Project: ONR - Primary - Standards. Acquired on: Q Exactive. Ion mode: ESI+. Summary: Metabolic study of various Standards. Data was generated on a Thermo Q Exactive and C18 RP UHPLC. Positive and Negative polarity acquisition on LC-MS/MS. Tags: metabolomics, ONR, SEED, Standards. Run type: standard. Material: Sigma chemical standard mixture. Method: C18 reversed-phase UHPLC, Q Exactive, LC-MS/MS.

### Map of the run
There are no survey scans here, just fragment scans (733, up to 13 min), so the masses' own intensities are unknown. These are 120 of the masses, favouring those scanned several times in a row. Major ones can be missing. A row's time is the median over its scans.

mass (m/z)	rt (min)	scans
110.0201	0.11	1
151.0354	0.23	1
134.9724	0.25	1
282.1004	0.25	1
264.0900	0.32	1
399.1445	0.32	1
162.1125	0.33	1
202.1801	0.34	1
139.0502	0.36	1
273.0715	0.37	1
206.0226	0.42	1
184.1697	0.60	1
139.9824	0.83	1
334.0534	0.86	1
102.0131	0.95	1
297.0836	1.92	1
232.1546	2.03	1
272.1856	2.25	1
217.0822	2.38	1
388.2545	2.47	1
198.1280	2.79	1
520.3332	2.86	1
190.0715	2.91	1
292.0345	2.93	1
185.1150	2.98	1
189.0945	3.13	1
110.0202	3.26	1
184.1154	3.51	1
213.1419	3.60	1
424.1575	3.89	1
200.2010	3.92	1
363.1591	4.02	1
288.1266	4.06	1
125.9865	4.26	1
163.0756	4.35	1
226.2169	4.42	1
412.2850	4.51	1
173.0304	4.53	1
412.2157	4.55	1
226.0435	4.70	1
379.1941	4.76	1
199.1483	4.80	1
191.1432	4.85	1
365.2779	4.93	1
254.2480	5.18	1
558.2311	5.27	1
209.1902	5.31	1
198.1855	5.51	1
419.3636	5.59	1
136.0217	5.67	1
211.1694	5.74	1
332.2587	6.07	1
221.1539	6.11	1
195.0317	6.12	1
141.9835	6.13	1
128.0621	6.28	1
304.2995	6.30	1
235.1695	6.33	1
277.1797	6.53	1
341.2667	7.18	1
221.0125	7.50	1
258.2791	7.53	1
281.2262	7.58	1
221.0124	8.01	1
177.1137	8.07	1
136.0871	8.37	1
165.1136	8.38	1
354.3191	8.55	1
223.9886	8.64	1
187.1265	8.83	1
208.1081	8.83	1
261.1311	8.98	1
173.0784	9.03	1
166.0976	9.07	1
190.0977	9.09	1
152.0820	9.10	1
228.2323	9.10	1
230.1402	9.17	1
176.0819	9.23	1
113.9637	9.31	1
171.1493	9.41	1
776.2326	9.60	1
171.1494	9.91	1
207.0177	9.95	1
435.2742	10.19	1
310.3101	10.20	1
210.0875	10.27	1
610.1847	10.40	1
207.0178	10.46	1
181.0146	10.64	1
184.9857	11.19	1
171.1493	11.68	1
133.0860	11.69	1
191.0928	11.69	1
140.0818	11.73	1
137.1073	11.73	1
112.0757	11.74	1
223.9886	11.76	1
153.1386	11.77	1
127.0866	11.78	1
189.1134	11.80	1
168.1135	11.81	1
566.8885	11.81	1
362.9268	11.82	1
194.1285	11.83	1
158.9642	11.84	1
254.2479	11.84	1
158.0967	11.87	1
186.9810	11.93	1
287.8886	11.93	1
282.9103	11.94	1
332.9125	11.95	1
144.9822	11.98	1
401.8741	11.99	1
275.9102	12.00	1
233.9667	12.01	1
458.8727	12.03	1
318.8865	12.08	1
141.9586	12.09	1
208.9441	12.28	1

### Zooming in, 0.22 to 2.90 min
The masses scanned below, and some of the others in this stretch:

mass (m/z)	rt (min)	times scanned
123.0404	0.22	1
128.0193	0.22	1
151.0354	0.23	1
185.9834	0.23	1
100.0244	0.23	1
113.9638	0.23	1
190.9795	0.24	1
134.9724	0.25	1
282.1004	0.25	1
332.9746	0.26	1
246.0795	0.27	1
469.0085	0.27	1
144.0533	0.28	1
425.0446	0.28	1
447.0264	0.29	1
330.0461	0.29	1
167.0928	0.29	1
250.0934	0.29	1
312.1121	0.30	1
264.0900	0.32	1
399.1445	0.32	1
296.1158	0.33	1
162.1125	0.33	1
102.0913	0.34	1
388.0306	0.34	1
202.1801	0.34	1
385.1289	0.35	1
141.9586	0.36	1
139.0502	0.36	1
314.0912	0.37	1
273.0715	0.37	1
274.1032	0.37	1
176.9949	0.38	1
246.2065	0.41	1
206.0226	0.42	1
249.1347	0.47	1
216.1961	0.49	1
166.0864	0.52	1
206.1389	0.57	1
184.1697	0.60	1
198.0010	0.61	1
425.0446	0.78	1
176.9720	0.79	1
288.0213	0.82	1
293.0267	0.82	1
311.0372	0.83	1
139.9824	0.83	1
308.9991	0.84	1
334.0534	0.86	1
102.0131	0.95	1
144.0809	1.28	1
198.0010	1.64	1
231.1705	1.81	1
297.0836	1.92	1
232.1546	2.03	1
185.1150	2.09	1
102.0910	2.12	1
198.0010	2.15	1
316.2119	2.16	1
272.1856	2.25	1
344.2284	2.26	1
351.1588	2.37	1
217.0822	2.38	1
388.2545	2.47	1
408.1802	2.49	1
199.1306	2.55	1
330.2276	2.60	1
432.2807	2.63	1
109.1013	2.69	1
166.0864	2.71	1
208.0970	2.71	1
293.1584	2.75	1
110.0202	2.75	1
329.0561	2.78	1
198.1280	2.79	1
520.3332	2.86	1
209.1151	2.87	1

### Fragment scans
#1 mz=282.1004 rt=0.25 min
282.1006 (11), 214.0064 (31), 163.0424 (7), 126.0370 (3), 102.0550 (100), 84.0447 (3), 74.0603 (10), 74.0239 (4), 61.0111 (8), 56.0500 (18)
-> Tentative composition C10H20NO6S+. This ion alone may not settle the call. Confidence 0.74.
Peak formulas, by exact mass: 56.0500 C3H6N+; 61.0111 C2H5S+; 74.0239 C2H4NO2+; 74.0603 C3H8NO+; 102.0550 C4H8NO2+; 163.0424 C6H11O3S+; 282.1006 C10H20NO6S+ (precursor)

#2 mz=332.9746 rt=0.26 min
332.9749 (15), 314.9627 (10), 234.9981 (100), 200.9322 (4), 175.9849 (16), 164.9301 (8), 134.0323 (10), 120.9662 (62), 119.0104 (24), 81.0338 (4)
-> [M+Na]+ of C5H12O11P2; a weak lead is Ribulose 1,5-bisphosphate, O=C(COP(=O)(O)O)C(O)C(O)COP(=O)(O)O or something close to it. Confidence 0.60.
Peak formulas, by exact mass: 234.9981 C5H9NaO7P+ (H3PO4 lost); 332.9749 C5H12NaO11P2+ (precursor)
Possible structures for C5H12O11P2 [M+Na]+ (probability): Ribulose 1,5-bisphosphate, O=C(COP(=O)(O)O)C(O)C(O)COP(=O)(O)O, p=39%; O=P(O)(O)OP(=O)(O)OCC1OC(O)C(O)C1O, p=7%; Ribose 1,5-bisphosphate, O=P(O)(O)OCC1OC(OP(=O)(O)O)C(O)C1O, p=6%; ribofuranose-2,5-bisphosphate, O=P(O)(O)OCC1OC(O)C(OP(=O)(O)O)C1O, p=4%; none of these, p=44%

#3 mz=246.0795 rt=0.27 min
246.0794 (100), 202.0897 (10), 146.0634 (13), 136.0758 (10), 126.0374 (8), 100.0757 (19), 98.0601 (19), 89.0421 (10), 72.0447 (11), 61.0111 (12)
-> Tentative composition C10H16NO4S+. Confidence 0.83.
Peak formulas, by exact mass: 61.0111 C2H5S+; 72.0447 C3H6NO+; 89.0421 C4H9S+; 98.0601 C5H8NO+; 100.0757 C5H10NO+; 126.0374 C6H8NS+; 136.0758 C8H10NO+; 146.0634 C6H12NOS+; 202.0897 C9H16NO2S+ (CO2 lost); 246.0794 C10H16NO4S+ (precursor)

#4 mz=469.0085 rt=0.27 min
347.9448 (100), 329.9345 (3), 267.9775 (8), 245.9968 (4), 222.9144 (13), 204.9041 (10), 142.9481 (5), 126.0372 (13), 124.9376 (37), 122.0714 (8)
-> Reads as inorganic or metal-containing ion. Confidence 0.65.

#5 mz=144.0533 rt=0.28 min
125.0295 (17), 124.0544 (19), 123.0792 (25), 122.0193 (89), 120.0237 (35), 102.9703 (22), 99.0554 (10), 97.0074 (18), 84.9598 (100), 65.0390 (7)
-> Ion formula C6H7N3Na+; adduct and structure open. This ion alone may not settle the call. Much of the strong signal is not assigned to this ion.

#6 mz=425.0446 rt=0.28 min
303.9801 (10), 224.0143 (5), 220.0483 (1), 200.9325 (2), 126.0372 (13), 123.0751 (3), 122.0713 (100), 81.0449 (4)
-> Ion formula C12H19N4O7P2S+; adduct and structure open. Confidence 1.00. Likely class: Diazines.
Peak formulas, by exact mass: 81.0449 C4H5N2+; 122.0713 C6H8N3+; 126.0372 C6H8NS+

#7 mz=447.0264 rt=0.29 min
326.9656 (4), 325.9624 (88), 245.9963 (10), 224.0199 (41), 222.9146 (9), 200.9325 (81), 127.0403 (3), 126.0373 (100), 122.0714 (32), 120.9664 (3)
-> Tentatively Thiamine pyrophosphate, Cc1ncc(C[n+]2csc(CCOP(=O)([O-])OP(=O)(O)O)c2C)c(N)n1 (C12H18N4O7P2S, [M+Na]+). Confidence 0.70.
Peak formulas, by exact mass: 122.0714 C6H8N3+; 126.0373 C6H8NS+
Possible structures for C12H18N4O7P2S [M+Na]+ (probability): Thiamine pyrophosphate, Cc1ncc(C[n+]2csc(CCOP(=O)([O-])OP(=O)(O)O)c2C)c(N)n1, p=70%; none of these, p=30%

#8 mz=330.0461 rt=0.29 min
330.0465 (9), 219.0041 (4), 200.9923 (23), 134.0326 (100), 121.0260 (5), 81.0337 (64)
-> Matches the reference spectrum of 2'-deoxycytidine 5'-monophosphate. Formula C9H14N3O7P, ion [M+Na]+, structure N=c1ccn(C2CC(O)C(COP(=O)(O)O)O2)c(O)n1. Compound class: Pyrimidine nucleotides.
Peak formulas, by exact mass: 81.0337 C5H5O+; 121.0260 C5H6NaO2+; 134.0326 C4H5N3NaO+; 200.9923 C5H7NaO5P+; 330.0465 C9H14N3NaO7P+ (precursor)

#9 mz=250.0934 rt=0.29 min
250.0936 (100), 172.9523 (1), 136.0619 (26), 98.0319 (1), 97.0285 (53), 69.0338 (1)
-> Ion formula C10H12N5O3+; adduct and structure open. Possibly formed in the source. Confidence 0.99.
Peak formulas, by exact mass: 97.0285 C5H5O2+; 136.0619 C5H6N5+; 250.0936 C10H12N5O3+ (precursor)

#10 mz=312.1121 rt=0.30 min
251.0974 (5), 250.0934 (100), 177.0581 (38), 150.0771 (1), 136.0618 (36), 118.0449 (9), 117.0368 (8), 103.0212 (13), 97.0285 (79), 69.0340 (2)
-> [M]+ of C12H18N5O3S, probably 5'-(dimethylsulfonio)-5'-deoxyadenosine, C[S+](C)CC1OC(n2cnc3c(N)ncnc32)C(O)C1O. Confidence 0.73. Likely class: 5'-deoxyribonucleosides.
Peak formulas, by exact mass: 97.0285 C5H5O2+; 103.0212 C4H7OS+; 117.0368 C5H9OS+; 136.0618 C5H6N5+ protonated adenine; 177.0581 C7H13O3S+; 250.0934 C10H12N5O3+ (piece *CC1OC(n2cnc3c(N)ncnc32)C(O)C1O)
Possible structures for C12H18N5O3S [M]+ (probability): 5'-(dimethylsulfonio)-5'-deoxyadenosine, C[S+](C)CC1OC(n2cnc3c(N)ncnc32)C(O)C1O, p=73%; none of these, p=27%

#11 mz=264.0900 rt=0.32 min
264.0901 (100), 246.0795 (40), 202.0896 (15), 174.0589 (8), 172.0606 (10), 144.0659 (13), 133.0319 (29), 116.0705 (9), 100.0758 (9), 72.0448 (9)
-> Ion C10H18NO5S+, likely [M+H]+ of C10H17NO5S; structure open. Confidence 0.83.
Peak formulas, by exact mass: 72.0448 C3H6NO+; 100.0758 C5H10NO+; 116.0705 C5H10NO2+; 133.0319 C5H9O2S+; 144.0659 C6H10NO3+; 172.0606 C7H10NO4+ (C3H8OS lost); 174.0589 C7H12NO2S+ (C3H6O3 lost); 202.0896 C9H16NO2S+ (CH2O3 lost); 246.0795 C10H16NO4S+ (H2O lost); 264.0901 C10H18NO5S+ (precursor)
Possible structures for C10H17NO5S [M+H]+ (probability): O=C1COCC(CO)N1CC1CCCS1(=O)=O, p=5%; O=C1COCC(CO)N1CC1CCS(=O)(=O)C1, p=5%; none of these, p=90%

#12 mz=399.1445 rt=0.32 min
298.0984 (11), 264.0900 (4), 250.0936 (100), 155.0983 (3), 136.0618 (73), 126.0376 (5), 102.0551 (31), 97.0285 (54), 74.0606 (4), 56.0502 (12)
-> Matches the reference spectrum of S-adenosyl-L-methionine. Formula C15H22N6O5S, ion [M+H]+, structure C[S+](CCC(N)C(=O)[O-])CC1OC(n2cnc3c(N)ncnc32)C(O)C1O. Compound class: Nucleosides, nucleotides, and analogues / 5-deoxyribonucleosides.
Peak formulas, by exact mass: 56.0502 C3H6N+; 74.0606 C3H8NO+; 97.0285 C5H5O2+; 102.0551 C4H8NO2+; 136.0618 C5H6N5+ protonated adenine; 250.0936 C10H12N5O3+ (piece *CC1OC(n2cnc3c(N)ncnc32)C(O)C1O); 264.0900 C10H18NO5S+ (piece *C1OC(C[S+](C)CCC(N)C(=O)[O-])C(O)C1O)

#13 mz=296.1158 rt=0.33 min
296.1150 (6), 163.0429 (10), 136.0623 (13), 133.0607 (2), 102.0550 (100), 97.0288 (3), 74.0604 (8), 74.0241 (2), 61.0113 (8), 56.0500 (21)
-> Ranked ion formulas (unconfirmed): C13H19N3O3P+ 0.17.

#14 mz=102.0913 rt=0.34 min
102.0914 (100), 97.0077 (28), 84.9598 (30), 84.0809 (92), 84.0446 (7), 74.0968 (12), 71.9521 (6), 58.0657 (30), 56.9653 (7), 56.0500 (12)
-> Ion formula C5H12NO+; adduct and structure open. Possibly formed in the source. Confidence 0.99.
Peak formulas, by exact mass: 56.0500 C3H6N+ (C2H6O lost); 58.0657 C3H8N+ (C2H4O lost); 74.0968 C4H12N+ (CO lost); 84.0809 C5H10N+ (H2O lost); 102.0914 C5H12NO+ (precursor)

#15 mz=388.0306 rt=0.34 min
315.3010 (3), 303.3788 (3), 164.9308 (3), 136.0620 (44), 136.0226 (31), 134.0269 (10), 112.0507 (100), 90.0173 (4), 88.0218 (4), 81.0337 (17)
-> Tentatively 2'-deoxycytidine 5'-diphosphate, Nc1ccn(C2CC(O)C(COP(=O)(O)OP(=O)(O)O)O2)c(=O)n1 (C9H15N3O10P2, [M+H]+). Confidence 0.61.
Peak formulas, by exact mass: 81.0337 C5H5O+; 112.0507 C4H6N3O+
Possible structures for C9H15N3O10P2 [M+H]+ (probability): 2'-deoxycytidine 5'-diphosphate, Nc1ccn(C2CC(O)C(COP(=O)(O)OP(=O)(O)O)O2)c(=O)n1, p=61%; 2'-Deoxycytidine 3',5'-diphosphate, Nc1ccn(C2CC(OP(=O)(O)O)C(COP(=O)(O)O)O2)c(=O)n1, p=21%; none of these, p=18%

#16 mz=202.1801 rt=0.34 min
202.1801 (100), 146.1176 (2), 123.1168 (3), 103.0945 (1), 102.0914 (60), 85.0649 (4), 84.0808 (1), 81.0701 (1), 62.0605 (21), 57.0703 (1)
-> C11H23NO2, seen as [M+H]+. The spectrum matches 4-Hydroxy-1-(2-hydroxyethyl)-2,2,6,6-tetramethylpiperidine, CC1(C)CC(O)CC(C)(C)N1CCO (MSI level 2).
Peak formulas, by exact mass: 62.0605 C2H8NO+; 81.0701 C6H9+; 84.0808 C5H10N+ tetrahydropyridinium (piperidine type); 85.0649 C5H9O+; 102.0914 C5H12NO+; 123.1168 C9H15+; 146.1176 C7H16NO2+ (C4H8 lost); 202.1801 C11H24NO2+ (precursor)

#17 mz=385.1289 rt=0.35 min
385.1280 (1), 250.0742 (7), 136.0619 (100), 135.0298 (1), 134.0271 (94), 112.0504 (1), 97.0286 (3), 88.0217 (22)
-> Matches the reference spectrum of S-adenosylhomocysteine. Formula C14H20N6O5S, ion [M+H]+, structure Nc1ncnc2c1ncn2C1OC(CSCCC(N)C(=O)O)C(O)C1O. (Nucleosides, nucleotides, and analogues > 5-deoxyribonucleosides).
Peak formulas, by exact mass: 88.0217 C3H6NS+; 97.0286 C5H5O2+; 134.0271 C4H8NO2S+ (piece *SCCC(N)C(=O)O); 136.0619 C5H6N5+ protonated adenine; 250.0742 C9H16NO5S+ (piece *C1OC(CSCCC(N)C(=O)O)C(O)C1O); 385.1280 C14H21N6O5S+ (precursor)

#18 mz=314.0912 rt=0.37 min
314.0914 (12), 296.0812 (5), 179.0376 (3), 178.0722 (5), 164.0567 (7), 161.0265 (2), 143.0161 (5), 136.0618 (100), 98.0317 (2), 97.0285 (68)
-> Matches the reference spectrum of 5'-Deoxy-5'-(methylsulfinyl)adenosine. Formula C11H15N5O4S, ion [M+H]+, structure CS(=O)CC1OC(n2cnc3c(N)ncnc32)C(O)C1O. Stereochemistry is not determined. Belongs to Nucleosides, nucleotides, and analogues > 5'-deoxyribonucleosides.
Peak formulas, by exact mass: 97.0285 C5H5O2+; 136.0618 C5H6N5+ protonated adenine; 143.0161 C6H7O2S+; 164.0567 C6H6N5O+; 178.0722 C7H8N5O+; 314.0914 C11H16N5O4S+ (precursor)

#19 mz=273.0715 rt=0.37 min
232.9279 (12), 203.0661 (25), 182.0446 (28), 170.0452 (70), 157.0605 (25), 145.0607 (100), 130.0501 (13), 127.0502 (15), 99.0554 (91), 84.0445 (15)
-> [M+H]+ of C10H12N2O7; a weak lead is Lactivicin, CC(=O)NC1CON(C2(C(=O)O)CCC(=O)O2)C1=O or something close to it. Confidence 0.66. Likely class: Carboxylic acids and derivatives.
Peak formulas, by exact mass: 84.0445 C4H6NO+; 99.0554 C4H7N2O+; 127.0502 C5H7N2O2+; 130.0501 C5H8NO3+; 145.0607 C5H9N2O3+; 157.0605 C6H9N2O3+; 170.0452 C7H8NO4+; 182.0446 C8H8NO4+ (C2H5NO3 lost); 203.0661 C7H11N2O5+ (C3H2O2 lost)

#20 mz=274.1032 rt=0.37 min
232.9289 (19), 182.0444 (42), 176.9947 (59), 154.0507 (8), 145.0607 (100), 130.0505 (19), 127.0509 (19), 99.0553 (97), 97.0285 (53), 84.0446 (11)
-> Precursor loses C5H7NO3 to 145.0607.

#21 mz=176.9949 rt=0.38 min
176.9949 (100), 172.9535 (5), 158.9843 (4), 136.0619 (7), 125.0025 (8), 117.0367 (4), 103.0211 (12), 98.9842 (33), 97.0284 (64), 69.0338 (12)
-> Ion C7H6KO3+, likely [M+K]+ of C7H6O3; structure open. This ion alone may not settle the call. Confidence 0.78.
Peak formulas, by exact mass: 69.0338 C4H5O+; 97.0284 C5H5O2+ (C2HKO lost); 158.9843 C7H4KO2+ (H2O lost); 176.9949 C7H6KO3+ (precursor)

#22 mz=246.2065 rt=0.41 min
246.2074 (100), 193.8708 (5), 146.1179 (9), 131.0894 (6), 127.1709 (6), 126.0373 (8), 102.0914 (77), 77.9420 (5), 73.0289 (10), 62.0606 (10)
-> Ion formula C13H28NO3+; adduct and structure open. Confidence 0.95.
Peak formulas, by exact mass: 62.0606 C2H8NO+; 73.0289 C3H5O2+; 102.0914 C5H12NO+; 146.1179 C7H16NO2+; 246.2074 C13H28NO3+ (precursor)

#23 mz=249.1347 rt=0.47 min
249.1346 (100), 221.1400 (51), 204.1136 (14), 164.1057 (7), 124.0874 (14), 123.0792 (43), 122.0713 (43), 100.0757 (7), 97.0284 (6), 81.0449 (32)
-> Ion formula C12H17N4O2+; adduct and structure open. Confidence 0.98. Likely class: Diazines.
Peak formulas, by exact mass: 81.0449 C4H5N2+; 97.0284 C5H5O2+; 100.0757 C5H10NO+; 122.0713 C6H8N3+; 123.0792 C6H9N3+•; 124.0874 C6H10N3+; 164.1057 C8H12N4+•; 204.1136 C11H14N3O+ (CH3NO lost); 249.1346 C12H17N4O2+ (precursor)

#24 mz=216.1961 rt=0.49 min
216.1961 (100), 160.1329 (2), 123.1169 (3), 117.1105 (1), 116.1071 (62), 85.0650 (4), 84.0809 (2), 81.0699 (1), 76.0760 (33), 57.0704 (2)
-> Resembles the [M+H]+ spectrum of 4-Hydroxy-1-(2-hydroxyethyl)-2,2,6,6-tetramethylpiperidine (CC1(C)CC(O)CC(C)(C)N1CCO, m/z 202.1802); the precursor differs by +CH2. That gives C12H25NO2 ([M+H]+). Treat the relationship as a lead only.
Peak formulas, by exact mass: 57.0704 C4H9+; 76.0760 C3H10NO+; 81.0699 C6H9+; 84.0809 C5H10N+; 85.0650 C5H9O+; 116.1071 C6H14NO+; 123.1169 C9H15+; 216.1961 C12H26NO2+ (precursor)

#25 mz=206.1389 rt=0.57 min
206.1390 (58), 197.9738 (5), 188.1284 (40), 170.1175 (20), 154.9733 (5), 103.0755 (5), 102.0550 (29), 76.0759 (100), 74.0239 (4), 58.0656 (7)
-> Dexpanthenol, C9H19NO4, [M+H]+, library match (level 2). SMILES O=C(NCCCO)C(O)C(C)(C)CO. (Lipids and lipid-like molecules > Fatty Acyls).
Peak formulas, by exact mass: 58.0656 C3H8N+; 74.0239 C2H4NO2+; 76.0759 C3H10NO+; 102.0550 C4H8NO2+ (piece *C(=O)NCCCO); 103.0755 C5H11O2+ (piece *C(O)C(C)(C)CO); 170.1175 C9H16NO2+ (2 H2O lost); 188.1284 C9H18NO3+ (H2O lost); 206.1390 C9H20NO4+ (precursor)

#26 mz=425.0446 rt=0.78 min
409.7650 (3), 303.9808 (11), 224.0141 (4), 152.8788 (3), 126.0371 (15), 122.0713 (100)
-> Ion formula C12H19N4O7P2S+; adduct and structure open. Confidence 1.00. Likely class: Diazines.
Peak formulas, by exact mass: 122.0713 C6H8N3+; 126.0371 C6H8NS+; 303.9808 C6H12NO7P2S+

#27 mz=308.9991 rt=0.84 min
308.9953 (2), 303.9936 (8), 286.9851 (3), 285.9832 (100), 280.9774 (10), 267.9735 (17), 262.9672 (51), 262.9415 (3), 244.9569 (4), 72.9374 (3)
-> Reads as inorganic or metal-containing ion. Confidence 0.80.

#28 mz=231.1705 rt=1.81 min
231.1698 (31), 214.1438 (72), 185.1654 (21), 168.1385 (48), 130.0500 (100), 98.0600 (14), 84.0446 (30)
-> Ion C11H23N2O3+, likely [M+H]+ of C11H22N2O3; structure open. Confidence 0.74. Likely class: Carboxylic acids and derivatives.
Peak formulas, by exact mass: 84.0446 C4H6NO+; 98.0600 C5H8NO+; 130.0500 C5H8NO3+; 168.1385 C10H18NO+ (CH5NO2 lost); 185.1654 C10H21N2O+ (CH2O2 lost); 214.1438 C11H20NO3+ (NH3 lost); 231.1698 C11H23N2O3+ (precursor)

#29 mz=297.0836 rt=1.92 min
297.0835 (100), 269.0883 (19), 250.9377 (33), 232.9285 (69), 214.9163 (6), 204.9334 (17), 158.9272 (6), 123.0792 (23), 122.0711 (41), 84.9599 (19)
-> Tentative composition C12H17N4OS2+.

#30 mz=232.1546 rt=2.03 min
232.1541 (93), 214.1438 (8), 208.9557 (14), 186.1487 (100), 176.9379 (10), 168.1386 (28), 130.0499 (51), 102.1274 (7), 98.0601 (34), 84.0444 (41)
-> Ion formula C11H22NO4+; adduct and structure open. Confidence 1.00. Likely class: Carboxylic acids and derivatives.
Peak formulas, by exact mass: 84.0444 C4H6NO+; 98.0601 C5H8NO+; 102.1274 C6H16N+; 130.0499 C5H8NO3+; 168.1386 C10H18NO+ (CH2O2 + H2O lost); 186.1487 C10H20NO2+ (CH2O2 lost); 214.1438 C11H20NO3+ (H2O lost); 232.1541 C11H22NO4+ (precursor)

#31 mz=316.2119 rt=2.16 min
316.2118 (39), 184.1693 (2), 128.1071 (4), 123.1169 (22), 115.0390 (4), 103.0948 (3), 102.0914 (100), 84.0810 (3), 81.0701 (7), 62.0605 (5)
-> Ion C16H30NO5+, likely [M+H]+ of C16H29NO5; structure open. Confidence 0.92. Likely class: Fatty Acyls.
Peak formulas, by exact mass: 62.0605 C2H8NO+; 81.0701 C6H9+; 102.0914 C5H12NO+; 115.0390 C5H7O3+; 123.1169 C9H15+; 316.2118 C16H30NO5+ (precursor)
Possible structures for C16H29NO5 [M+H]+ (probability): COC(=O)CCC(=O)OCCN1C(C)(C)CC(O)CC1(C)C, p=11%; CC1(C)CC(OC(=O)CCCC(=O)O)CC(C)(C)N1CCO (in silico), p=3%; COC(=O)CCC(=O)OC1CC(C)(C)N(CCO)C(C)(C)C1 (in silico), p=3%; none of these, p=83%

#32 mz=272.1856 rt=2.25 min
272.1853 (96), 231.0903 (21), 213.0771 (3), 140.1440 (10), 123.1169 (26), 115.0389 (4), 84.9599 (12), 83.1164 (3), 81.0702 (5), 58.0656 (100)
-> Ion C14H26NO4+, likely [M+H]+ of C14H25NO4; structure open. Confidence 0.98. Likely class: Fatty Acyls.
Peak formulas, by exact mass: 58.0656 C3H8N+; 81.0702 C6H9+; 115.0389 C5H7O3+; 123.1169 C9H15+; 140.1440 C9H18N+; 272.1853 C14H26NO4+ (precursor)
Possible structures for C14H25NO4 [M+H]+ (probability): CC1(C)CC(OC(=O)CCCC(=O)O)CC(C)(C)N1, p=43%; COC(=O)CCC(=O)OC1CC(C)(C)NC(C)(C)C1, p=24%; CC(CC(=O)OC1CC(C)(C)NC(C)(C)C1)C(=O)O, p=10%; none of these, p=23%

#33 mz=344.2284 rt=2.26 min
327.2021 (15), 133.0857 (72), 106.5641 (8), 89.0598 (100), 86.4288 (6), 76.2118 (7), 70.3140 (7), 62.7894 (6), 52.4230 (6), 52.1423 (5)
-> heptaethylene glycol, OCCOCCOCCOCCOCCOCCOCCO; C14H30O8, [M+NH4]+. No standard was run. Confidence 0.95. Likely class: Organooxygen compounds.
Peak formulas, by exact mass: 89.0598 C4H9O2+ (piece *CCOCCO); 133.0857 C6H13O3+ (piece *CCOCCOCCO); 327.2021 C14H31O8+ (NH3 lost)
Possible structures for C14H30O8 [M+NH4]+ (probability): heptaethylene glycol, OCCOCCOCCOCCOCCOCCOCCO, p=95%; none of these, p=5%

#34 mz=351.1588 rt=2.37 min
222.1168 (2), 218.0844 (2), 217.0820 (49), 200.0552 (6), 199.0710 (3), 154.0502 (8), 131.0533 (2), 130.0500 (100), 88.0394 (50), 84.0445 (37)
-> Tentative composition C14H27N2O6S+. Confidence 0.59. Likely class: Carboxylic acids and derivatives.
Peak formulas, by exact mass: 84.0445 C4H6NO+; 88.0394 C3H6NO2+; 130.0500 C5H8NO3+; 154.0502 C7H8NO3+; 200.0552 C8H10NO5+; 217.0820 C8H13N2O5+

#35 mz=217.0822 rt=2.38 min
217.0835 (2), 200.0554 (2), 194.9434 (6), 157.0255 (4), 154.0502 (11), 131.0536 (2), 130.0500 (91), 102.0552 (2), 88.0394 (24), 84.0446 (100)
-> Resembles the [M+H]+ spectrum of Glutamylglycine (NC(CCC(=O)NCC(=O)O)C(=O)O, m/z 205.0819); the precursor differs by +C. So [M+H]+ of C8H12N2O5. The link is tentative.
Peak formulas, by exact mass: 84.0446 C4H6NO+; 88.0394 C3H6NO2+; 102.0552 C4H8NO2+; 130.0500 C5H8NO3+ (C3H5NO2 lost); 154.0502 C7H8NO3+ (CH5NO2 lost); 200.0554 C8H10NO5+ (NH3 lost); 217.0835 C8H13N2O5+ (precursor)

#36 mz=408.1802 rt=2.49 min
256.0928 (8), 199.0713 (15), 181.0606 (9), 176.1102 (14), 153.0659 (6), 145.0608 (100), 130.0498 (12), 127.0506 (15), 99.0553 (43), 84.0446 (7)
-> Tentative composition C16H30N3O7S+. Confidence 0.65. Likely class: Carboxylic acids and derivatives.
Peak formulas, by exact mass: 84.0446 C4H6NO+; 99.0553 C4H7N2O+; 127.0506 C5H7N2O2+; 130.0498 C5H8NO3+; 145.0608 C5H9N2O3+; 153.0659 C7H9N2O2+; 176.1102 C8H18NOS+; 181.0606 C8H9N2O3+; 199.0713 C8H11N2O4+; 256.0928 C10H14N3O5+
Possible structures for C16H29N3O7S [M+H]+ (probability): CCCCCCS(=O)CC(NC(=O)CCC(N)C(=O)O)C(=O)NCC(=O)O (in silico), p=11%; CCCC(CCO)SCC(NC(=O)CCC(N)C(=O)O)C(=O)NCC(=O)O, p=3%; none of these, p=86%

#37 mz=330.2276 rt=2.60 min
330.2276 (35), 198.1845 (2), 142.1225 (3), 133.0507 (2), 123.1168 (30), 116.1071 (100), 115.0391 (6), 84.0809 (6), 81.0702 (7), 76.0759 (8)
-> Ion C17H32NO5+, likely [M+H]+ of C17H31NO5; structure open. Confidence 0.97. Likely class: Fatty Acyls.
Peak formulas, by exact mass: 76.0759 C3H10NO+; 81.0702 C6H9+; 84.0809 C5H10N+; 115.0391 C5H7O3+; 116.1071 C6H14NO+; 123.1168 C9H15+; 330.2276 C17H32NO5+ (precursor)
Possible structures for C17H31NO5 [M+H]+ (probability): COCCN1C(C)(C)CC(OC(=O)CCCC(=O)O)CC1(C)C (in silico), p=9%; COCCN1C(C)(C)CC(OC(=O)CCC(=O)OC)CC1(C)C (in silico), p=6%; none of these, p=85%

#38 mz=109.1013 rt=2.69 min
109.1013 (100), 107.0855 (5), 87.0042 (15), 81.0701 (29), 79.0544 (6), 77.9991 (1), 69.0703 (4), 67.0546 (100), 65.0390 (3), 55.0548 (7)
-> Ion formula C8H13+; adduct and structure open. Confidence 1.00.
Peak formulas, by exact mass: 55.0548 C4H7+ (C4H6 lost); 67.0546 C5H7+ (C3H6 lost); 79.0544 C6H7+ (C2H6 lost); 81.0701 C6H9+ (C2H4 lost); 109.1013 C8H13+ (precursor)

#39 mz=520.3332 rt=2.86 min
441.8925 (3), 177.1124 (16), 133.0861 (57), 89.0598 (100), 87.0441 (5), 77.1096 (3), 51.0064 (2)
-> undecaethylene glycol, OCCOCCOCCOCCOCCOCCOCCOCCOCCOCCOCCO; C22H46O12, [M+NH4]+. No standard was run. Confidence 0.96. Likely class: Organooxygen compounds.
Peak formulas, by exact mass: 87.0441 C4H7O2+; 89.0598 C4H9O2+ (piece *CCOCCO); 133.0861 C6H13O3+ (piece *CCOCCOCCO); 177.1124 C8H17O4+ (piece *CCOCCOCCOCCO)
Possible structures for C22H46O12 [M+NH4]+ (probability): undecaethylene glycol, OCCOCCOCCOCCOCCOCCOCCOCCOCCOCCOCCO, p=96%; none of these, p=4%

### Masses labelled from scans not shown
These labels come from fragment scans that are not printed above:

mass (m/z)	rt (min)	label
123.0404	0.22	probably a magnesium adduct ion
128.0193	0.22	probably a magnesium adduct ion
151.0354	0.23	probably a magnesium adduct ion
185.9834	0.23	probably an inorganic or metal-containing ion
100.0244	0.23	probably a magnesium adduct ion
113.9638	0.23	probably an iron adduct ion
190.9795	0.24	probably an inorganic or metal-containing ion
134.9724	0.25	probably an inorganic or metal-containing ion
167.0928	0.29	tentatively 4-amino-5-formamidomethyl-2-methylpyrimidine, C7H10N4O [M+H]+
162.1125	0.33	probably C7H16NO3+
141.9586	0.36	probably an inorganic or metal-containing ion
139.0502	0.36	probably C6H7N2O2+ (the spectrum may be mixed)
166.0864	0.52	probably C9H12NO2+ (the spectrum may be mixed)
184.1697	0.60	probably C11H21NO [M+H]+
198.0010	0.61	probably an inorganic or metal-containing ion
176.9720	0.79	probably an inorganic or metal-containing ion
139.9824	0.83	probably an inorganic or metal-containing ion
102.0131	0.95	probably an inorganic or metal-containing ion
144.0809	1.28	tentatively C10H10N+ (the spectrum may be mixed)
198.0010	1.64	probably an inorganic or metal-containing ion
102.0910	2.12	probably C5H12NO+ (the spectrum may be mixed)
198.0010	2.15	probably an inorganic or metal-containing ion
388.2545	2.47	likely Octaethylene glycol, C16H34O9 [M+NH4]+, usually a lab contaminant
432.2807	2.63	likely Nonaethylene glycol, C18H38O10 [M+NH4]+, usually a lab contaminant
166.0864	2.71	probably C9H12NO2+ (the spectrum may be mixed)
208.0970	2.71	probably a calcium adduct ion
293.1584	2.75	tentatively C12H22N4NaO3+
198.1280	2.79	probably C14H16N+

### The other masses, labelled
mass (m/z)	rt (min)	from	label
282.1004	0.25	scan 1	tentatively C10H20NO6S+
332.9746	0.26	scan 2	tentatively Ribulose 1,5-bisphosphate or an isomer, C5H12O11P2 [M+Na]+
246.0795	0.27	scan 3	tentatively C10H16NO4S+
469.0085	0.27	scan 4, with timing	probably [M+2Na-H]+ of the molecule that gives 447.0264 (tentatively Thiamine pyrophosphate)
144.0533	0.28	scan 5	probably C6H7N3Na+ (the spectrum may be mixed)
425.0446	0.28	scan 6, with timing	probably [M+H]+ of the molecule that gives 447.0264 (tentatively Thiamine pyrophosphate)
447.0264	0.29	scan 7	tentatively Thiamine pyrophosphate, C12H18N4O7P2S [M+Na]+
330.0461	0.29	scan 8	putatively 2'-deoxycytidine 5'-monophosphate, C9H14N3O7P [M+Na]+
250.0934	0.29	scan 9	C10H12N5O3+
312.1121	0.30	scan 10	likely 5'-(dimethylsulfonio)-5'-deoxyadenosine, C12H18N5O3S [M]+
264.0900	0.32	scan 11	probably C10H17NO5S [M+H]+
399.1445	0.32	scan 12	putatively S-adenosyl-L-methionine, C15H22N6O5S [M+H]+
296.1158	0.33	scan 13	unknown
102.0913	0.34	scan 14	C5H12NO+
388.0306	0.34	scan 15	tentatively 2'-deoxycytidine 5'-diphosphate, C9H15N3O10P2 [M+H]+
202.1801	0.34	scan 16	putatively 4-Hydroxy-1-(2-hydroxyethyl)-2,2,6,6-tetramethylpiperidine, C11H23NO2 [M+H]+, usually a lab contaminant
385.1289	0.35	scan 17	putatively S-adenosylhomocysteine, C14H20N6O5S [M+H]+
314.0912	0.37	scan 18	putatively 5'-Deoxy-5'-(methylsulfinyl)adenosine, C11H15N5O4S [M+H]+
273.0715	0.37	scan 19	tentatively Lactivicin or an isomer, C10H12N2O7 [M+H]+
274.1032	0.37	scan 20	unknown
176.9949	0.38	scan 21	probably C7H6O3 [M+K]+
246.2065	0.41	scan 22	C13H28NO3+
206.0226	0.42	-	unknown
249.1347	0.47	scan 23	C12H17N4O2+
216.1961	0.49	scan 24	probably C12H25NO2 [M+H]+
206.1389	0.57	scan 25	putatively Dexpanthenol, C9H19NO4 [M+H]+
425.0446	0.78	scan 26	C12H19N4O7P2S+
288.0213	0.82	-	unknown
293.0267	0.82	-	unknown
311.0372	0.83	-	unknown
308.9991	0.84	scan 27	probably an inorganic or metal-containing ion
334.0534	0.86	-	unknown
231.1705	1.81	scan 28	probably C11H22N2O3 [M+H]+
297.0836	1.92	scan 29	tentatively C12H17N4OS2+
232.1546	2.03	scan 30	C11H22NO4+
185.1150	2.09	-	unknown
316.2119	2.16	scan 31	probably C16H29NO5 [M+H]+
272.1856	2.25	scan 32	probably C14H25NO4 [M+H]+
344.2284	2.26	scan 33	heptaethylene glycol, C14H30O8 [M+NH4]+, usually a lab contaminant
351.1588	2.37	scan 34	tentatively C14H27N2O6S+
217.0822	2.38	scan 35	probably C8H12N2O5 [M+H]+
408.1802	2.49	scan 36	tentatively C16H30N3O7S+
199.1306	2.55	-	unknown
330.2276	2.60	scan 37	probably C17H31NO5 [M+H]+
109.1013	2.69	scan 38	C8H13+
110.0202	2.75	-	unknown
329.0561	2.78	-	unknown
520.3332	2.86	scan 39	undecaethylene glycol, C22H46O12 [M+NH4]+, usually a lab contaminant
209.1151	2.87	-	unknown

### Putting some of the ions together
- At 0.29 min, 3 masses probably come from one molecule, tentatively Thiamine pyrophosphate (C12H18N4O7P2S): 447.0264 [M+Na]+, 425.0446 [M+H]+ and 469.0085 [M+2Na-H]+.